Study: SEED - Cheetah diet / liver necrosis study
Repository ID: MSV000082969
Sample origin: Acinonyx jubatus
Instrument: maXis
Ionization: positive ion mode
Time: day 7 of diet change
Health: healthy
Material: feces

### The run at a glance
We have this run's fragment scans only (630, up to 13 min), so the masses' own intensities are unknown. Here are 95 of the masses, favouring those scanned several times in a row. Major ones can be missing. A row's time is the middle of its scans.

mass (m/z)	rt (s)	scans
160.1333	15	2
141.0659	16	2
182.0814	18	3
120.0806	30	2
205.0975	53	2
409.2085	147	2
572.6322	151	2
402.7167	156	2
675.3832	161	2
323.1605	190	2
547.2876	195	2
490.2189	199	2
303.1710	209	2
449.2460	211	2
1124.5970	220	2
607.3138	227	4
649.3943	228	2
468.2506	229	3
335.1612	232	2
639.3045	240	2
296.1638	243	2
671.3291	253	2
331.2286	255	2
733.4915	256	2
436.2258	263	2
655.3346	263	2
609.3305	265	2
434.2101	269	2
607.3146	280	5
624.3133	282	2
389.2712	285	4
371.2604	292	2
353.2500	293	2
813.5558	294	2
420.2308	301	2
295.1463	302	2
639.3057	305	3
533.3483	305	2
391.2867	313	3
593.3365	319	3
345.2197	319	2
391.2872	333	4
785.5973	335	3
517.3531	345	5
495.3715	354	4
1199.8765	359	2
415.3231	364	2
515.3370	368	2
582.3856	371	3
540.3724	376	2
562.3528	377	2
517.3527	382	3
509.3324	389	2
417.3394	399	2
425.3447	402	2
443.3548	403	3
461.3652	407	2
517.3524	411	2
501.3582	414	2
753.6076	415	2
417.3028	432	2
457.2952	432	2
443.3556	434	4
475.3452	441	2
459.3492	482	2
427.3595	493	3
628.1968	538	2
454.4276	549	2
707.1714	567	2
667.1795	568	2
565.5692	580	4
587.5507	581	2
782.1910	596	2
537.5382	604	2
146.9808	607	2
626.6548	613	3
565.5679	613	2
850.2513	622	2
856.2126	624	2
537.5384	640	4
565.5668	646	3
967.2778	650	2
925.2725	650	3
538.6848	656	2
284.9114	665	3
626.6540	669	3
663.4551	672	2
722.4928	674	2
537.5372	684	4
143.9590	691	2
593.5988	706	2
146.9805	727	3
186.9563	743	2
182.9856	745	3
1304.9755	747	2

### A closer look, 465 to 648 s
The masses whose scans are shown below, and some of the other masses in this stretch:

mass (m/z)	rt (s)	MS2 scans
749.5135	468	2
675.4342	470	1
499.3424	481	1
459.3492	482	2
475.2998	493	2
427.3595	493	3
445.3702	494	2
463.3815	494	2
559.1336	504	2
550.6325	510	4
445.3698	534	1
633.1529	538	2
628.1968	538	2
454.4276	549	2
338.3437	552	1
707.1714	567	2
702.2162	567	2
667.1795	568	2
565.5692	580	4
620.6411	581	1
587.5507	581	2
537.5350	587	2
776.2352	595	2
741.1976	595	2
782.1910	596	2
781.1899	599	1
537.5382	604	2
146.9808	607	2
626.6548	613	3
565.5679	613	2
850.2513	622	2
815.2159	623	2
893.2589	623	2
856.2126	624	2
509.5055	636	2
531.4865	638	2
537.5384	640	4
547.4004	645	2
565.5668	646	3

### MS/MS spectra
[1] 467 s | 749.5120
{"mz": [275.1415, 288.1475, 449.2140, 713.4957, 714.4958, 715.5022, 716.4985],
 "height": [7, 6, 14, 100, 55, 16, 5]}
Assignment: Ranked ion formulas (unconfirmed): C38H74N2O10P+ 0.17. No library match.

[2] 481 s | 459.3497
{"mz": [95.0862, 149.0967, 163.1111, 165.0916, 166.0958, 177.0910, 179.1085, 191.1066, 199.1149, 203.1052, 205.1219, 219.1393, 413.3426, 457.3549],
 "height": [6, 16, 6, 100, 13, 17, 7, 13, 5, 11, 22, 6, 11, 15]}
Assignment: Ion C29H47O4+, likely [M+H]+ of C29H46O4; structure open. Estimated probability 0.87. Class: Prenol lipids.
Fragment ions: 95.0862: C7H11+; 149.0967: C10H13O+; 165.0916: C10H13O2+; 177.0910: C11H13O2+; 191.1066: C12H15O2+; 219.1393: C14H19O2+; 413.3426: C28H45O2+ (loss of CH2O2)
Possible structures for C29H46O4 [M+H]+ (probability): CC(=CCCC(C)CCCC(C)CCCC1(C)CCc2c(C)c(O)c(C)c(C)c2O1)C(=O)O (in silico) (0.13); Cc1c(C)c2c(c(C=O)c1O)CCC(C)(C(=O)CCC(C)CCCC(C)CCCC(C)C)O2 (0.10); other (0.77)

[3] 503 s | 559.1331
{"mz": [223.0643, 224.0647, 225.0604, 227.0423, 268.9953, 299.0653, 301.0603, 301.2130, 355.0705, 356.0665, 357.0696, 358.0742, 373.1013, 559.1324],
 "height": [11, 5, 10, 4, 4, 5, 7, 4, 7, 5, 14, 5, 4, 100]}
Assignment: Reads as siloxane background ion. A better scan would help confirm this. Estimated probability 0.90.

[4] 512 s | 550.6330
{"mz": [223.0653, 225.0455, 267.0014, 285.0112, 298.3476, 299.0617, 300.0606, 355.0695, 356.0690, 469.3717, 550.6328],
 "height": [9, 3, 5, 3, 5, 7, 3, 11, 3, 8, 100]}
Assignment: Reads as siloxane background ion. Estimated probability 0.95.

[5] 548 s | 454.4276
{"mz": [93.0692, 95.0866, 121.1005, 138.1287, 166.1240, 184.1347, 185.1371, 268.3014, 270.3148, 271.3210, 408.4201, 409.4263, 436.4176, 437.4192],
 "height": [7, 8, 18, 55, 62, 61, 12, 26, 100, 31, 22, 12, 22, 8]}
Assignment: The ion is C28H56NO3+. Estimated probability 1.00. Class: Fatty Acyls.
Fragment ions: 95.0866: C7H11+; 138.1287: C9H16N+; 166.1240: C10H16NO+; 184.1347: C10H18NO2+; 268.3014: C18H38N+; 408.4201: C27H54NO+ (loss of CH2O2); 436.4176: C28H54NO2+ (loss of H2O)

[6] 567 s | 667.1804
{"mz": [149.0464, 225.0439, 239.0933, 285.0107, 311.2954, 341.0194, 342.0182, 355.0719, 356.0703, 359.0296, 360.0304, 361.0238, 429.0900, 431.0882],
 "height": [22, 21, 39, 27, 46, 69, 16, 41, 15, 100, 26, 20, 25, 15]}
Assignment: Reads as siloxane background ion. Estimated probability 0.95.

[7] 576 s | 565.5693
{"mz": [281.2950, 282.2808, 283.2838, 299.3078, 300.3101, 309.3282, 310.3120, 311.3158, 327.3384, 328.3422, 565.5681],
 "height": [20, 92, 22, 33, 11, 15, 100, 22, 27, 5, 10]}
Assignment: Likely N-[2-(hexadecanoylamino)ethyl]octadecanamide, CCCCCCCCCCCCCCCCCC(=O)NCCNC(=O)CCCCCCCCCCCCCCC or a close isomer (C36H72N2O2, [M+H]+). Estimated probability 0.73. Class: Fatty Acyls.
Fragment ions: 281.2950: C18H37N2+; 282.2808: C18H36NO+; 299.3078: C18H39N2O+; 309.3282: C20H41N2+; 310.3120: C20H40NO+; 327.3384: C20H43N2O+; 565.5681: C36H73N2O2+ precursor

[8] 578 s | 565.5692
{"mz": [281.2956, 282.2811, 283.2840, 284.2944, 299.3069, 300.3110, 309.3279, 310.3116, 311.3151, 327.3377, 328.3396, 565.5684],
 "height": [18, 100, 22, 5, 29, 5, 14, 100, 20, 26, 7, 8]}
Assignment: Likely N-[2-(hexadecanoylamino)ethyl]octadecanamide, CCCCCCCCCCCCCCCCCC(=O)NCCNC(=O)CCCCCCCCCCCCCCC or a close isomer (C36H72N2O2, [M+H]+). Estimated probability 0.73. Class: Fatty Acyls.
Fragment ions: 281.2956: C18H37N2+; 282.2811: C18H36NO+; 299.3069: C18H39N2O+; 309.3279: C20H41N2+; 310.3116: C20H40NO+; 327.3377: C20H43N2O+; 565.5684: C36H73N2O2+ precursor

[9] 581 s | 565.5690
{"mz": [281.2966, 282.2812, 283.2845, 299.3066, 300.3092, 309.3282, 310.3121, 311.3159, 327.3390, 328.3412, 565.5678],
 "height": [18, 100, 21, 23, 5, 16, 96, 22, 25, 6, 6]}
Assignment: Likely N-[2-(hexadecanoylamino)ethyl]octadecanamide, CCCCCCCCCCCCCCCCCC(=O)NCCNC(=O)CCCCCCCCCCCCCCC or a close isomer (C36H72N2O2, [M+H]+). Estimated probability 0.73. Class: Fatty Acyls.
Fragment ions: 281.2966: C18H37N2+; 282.2812: C18H36NO+; 299.3066: C18H39N2O+; 309.3282: C20H41N2+; 310.3121: C20H40NO+; 327.3390: C20H43N2O+; 565.5678: C36H73N2O2+ precursor

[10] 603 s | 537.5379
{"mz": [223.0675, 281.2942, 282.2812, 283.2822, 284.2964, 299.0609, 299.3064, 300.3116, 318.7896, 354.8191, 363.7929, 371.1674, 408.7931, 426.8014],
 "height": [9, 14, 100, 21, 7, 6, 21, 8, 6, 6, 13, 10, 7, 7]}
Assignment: Tentatively N-[2-(hexadecanoylamino)ethyl]hexadecanamide, CCCCCCCCCCCCCCCC(=O)NCCNC(=O)CCCCCCCCCCCCCCC or a related isomer (C34H68N2O2, [M+H]+). Estimated probability 0.63. Class: Fatty Acyls.
Fragment ions: 282.2812: C18H36NO+; 284.2964: C18H38NO+; 299.3064: C18H39N2O+

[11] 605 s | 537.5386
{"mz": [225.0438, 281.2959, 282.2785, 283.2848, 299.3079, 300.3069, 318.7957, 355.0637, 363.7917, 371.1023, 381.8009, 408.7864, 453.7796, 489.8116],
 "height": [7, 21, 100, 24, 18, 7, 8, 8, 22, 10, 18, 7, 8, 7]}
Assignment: The ion is C34H69N2O2+.

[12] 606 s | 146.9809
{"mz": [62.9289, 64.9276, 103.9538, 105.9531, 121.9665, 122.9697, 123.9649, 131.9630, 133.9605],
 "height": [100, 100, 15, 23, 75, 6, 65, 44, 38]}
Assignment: Reads as inorganic or metal-containing ion. Estimated probability 0.80.

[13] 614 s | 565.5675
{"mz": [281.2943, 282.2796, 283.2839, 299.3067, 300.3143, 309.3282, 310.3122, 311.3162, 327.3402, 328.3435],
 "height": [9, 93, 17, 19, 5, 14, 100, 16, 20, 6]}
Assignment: Likely N-[2-(hexadecanoylamino)ethyl]octadecanamide, CCCCCCCCCCCCCCCCCC(=O)NCCNC(=O)CCCCCCCCCCCCCCC or a close isomer (C36H72N2O2, [M+H]+). Estimated probability 0.73. Class: Fatty Acyls.
Fragment ions: 282.2796: C18H36NO+; 299.3067: C18H39N2O+; 309.3282: C20H41N2+; 310.3122: C20H40NO+; 327.3402: C20H43N2O+

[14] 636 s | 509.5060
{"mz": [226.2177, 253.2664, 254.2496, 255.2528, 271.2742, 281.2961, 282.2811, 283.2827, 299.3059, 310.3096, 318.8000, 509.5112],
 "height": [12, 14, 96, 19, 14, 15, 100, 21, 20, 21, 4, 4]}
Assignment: Tentatively N-[2-(tetradecanoylamino)ethyl]hexadecanamide, CCCCCCCCCCCCCCCC(=O)NCCNC(=O)CCCCCCCCCCCCC or a related isomer (C32H64N2O2, [M+H]+). Estimated probability 0.50. Class: Fatty Acyls.
Fragment ions: 226.2177: C14H28NO+; 253.2664: C16H33N2+; 254.2496: C16H32NO+; 281.2961: C18H37N2+; 282.2811: C18H36NO+; 299.3059: C18H39N2O+; 509.5112: C32H65N2O2+ precursor

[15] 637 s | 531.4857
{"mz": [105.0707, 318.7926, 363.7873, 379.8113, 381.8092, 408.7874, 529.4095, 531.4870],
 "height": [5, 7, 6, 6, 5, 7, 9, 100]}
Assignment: Elutes with scan 14, and together they fit one molecule, C32H64N2O2, as [M+H]+ there and [M+Na]+ here. That would make the ion C32H64N2NaO2+.

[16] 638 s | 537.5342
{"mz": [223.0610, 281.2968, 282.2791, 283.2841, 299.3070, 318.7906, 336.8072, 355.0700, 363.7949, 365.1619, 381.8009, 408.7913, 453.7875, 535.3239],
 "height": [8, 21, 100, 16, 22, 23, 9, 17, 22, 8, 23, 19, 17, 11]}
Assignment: Tentatively N-[2-(hexadecanoylamino)ethyl]hexadecanamide, CCCCCCCCCCCCCCCC(=O)NCCNC(=O)CCCCCCCCCCCCCCC or a related isomer (C34H68N2O2, [M+H]+).

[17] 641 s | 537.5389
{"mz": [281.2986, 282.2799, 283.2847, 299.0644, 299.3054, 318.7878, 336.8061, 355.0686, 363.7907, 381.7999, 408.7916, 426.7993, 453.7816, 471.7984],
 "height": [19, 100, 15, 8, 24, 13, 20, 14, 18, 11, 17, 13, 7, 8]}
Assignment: Tentatively N-[2-(hexadecanoylamino)ethyl]hexadecanamide, CCCCCCCCCCCCCCCC(=O)NCCNC(=O)CCCCCCCCCCCCCCC or a related isomer (C34H68N2O2, [M+H]+).

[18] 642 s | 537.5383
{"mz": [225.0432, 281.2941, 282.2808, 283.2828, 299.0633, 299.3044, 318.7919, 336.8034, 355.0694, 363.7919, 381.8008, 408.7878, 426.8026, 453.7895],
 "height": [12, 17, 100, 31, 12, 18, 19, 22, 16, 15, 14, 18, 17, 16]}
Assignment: Tentatively N-[2-(hexadecanoylamino)ethyl]hexadecanamide, CCCCCCCCCCCCCCCC(=O)NCCNC(=O)CCCCCCCCCCCCCCC or a related isomer (C34H68N2O2, [M+H]+). Much of the strong signal is not assigned to this ion.

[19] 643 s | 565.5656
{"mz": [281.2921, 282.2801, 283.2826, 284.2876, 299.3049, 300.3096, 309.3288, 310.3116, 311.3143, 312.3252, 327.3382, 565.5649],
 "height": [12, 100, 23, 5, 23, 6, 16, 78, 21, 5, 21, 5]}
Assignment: Likely N-[2-(hexadecanoylamino)ethyl]octadecanamide, CCCCCCCCCCCCCCCCCC(=O)NCCNC(=O)CCCCCCCCCCCCCCC or a close isomer (C36H72N2O2, [M+H]+). Estimated probability 0.73. Class: Fatty Acyls.
Fragment ions: 282.2801: C18H36NO+; 309.3288: C20H41N2+; 310.3116: C20H40NO+; 327.3382: C20H43N2O+; 565.5649: C36H73N2O2+ precursor

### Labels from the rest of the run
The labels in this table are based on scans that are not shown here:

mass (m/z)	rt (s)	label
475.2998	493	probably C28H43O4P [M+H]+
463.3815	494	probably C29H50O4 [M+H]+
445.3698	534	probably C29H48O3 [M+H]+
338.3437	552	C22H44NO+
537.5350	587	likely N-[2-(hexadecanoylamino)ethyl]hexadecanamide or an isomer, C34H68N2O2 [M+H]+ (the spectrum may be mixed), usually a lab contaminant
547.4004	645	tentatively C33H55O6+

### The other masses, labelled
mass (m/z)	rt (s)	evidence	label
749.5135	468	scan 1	unknown
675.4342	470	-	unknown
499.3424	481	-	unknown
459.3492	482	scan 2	probably C29H46O4 [M+H]+
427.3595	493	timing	probably [M+H-2H2O]+ of the molecule that gives 463.3815 (C29H50O4)
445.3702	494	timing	probably [M+H-H2O]+ of the molecule that gives 463.3815 (C29H50O4)
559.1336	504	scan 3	probably a siloxane background ion
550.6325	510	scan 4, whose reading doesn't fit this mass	unknown
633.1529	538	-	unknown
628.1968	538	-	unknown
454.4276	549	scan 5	C28H56NO3+
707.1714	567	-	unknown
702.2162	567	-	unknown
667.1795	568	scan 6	probably a siloxane background ion
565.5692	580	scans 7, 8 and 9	likely N-[2-(hexadecanoylamino)ethyl]octadecanamide or an isomer, C36H72N2O2 [M+H]+, usually a lab contaminant
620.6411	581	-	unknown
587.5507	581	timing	probably [M+Na]+ of the molecule that gives 565.5692 (likely N-[2-(hexadecanoylamino)ethyl]octadecanamide or an isomer), usually a lab contaminant
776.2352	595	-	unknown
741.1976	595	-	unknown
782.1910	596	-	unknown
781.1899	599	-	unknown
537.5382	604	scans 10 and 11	tentatively N-[2-(hexadecanoylamino)ethyl]hexadecanamide or an isomer, C34H68N2O2 [M+H]+, usually a lab contaminant
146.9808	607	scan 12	probably an inorganic or metal-containing ion
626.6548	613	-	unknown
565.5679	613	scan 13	likely N-[2-(hexadecanoylamino)ethyl]octadecanamide or an isomer, C36H72N2O2 [M+H]+, usually a lab contaminant
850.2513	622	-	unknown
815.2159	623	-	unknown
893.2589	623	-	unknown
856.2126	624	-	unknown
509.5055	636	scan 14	tentatively N-[2-(tetradecanoylamino)ethyl]hexadecanamide or an isomer, C32H64N2O2 [M+H]+, usually a lab contaminant
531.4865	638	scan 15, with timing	probably [M+Na]+ of the molecule that gives 509.5055 (C32H64N2O2), usually a lab contaminant
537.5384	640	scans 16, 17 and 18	tentatively N-[2-(hexadecanoylamino)ethyl]hexadecanamide or an isomer, C34H68N2O2 [M+H]+, usually a lab contaminant
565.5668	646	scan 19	likely N-[2-(hexadecanoylamino)ethyl]octadecanamide or an isomer, C36H72N2O2 [M+H]+, usually a lab contaminant

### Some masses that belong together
- At 494 s, 3 masses probably come from one molecule, C29H50O4: 463.3815 [M+H]+, 445.3702 [M+H-H2O]+ and 427.3595 [M+H-2H2O]+.
- At 580 s, 2 masses probably come from one molecule, likely N-[2-(hexadecanoylamino)ethyl]octadecanamide or an isomer (C36H72N2O2), usually a lab contaminant: 565.5692 [M+H]+ and 587.5507 [M+Na]+.
- At 636 s, 2 masses probably come from one molecule, tentatively N-[2-(tetradecanoylamino)ethyl]hexadecanamide or an isomer (C32H64N2O2), usually a lab contaminant: 509.5055 [M+H]+ and 531.4865 [M+Na]+.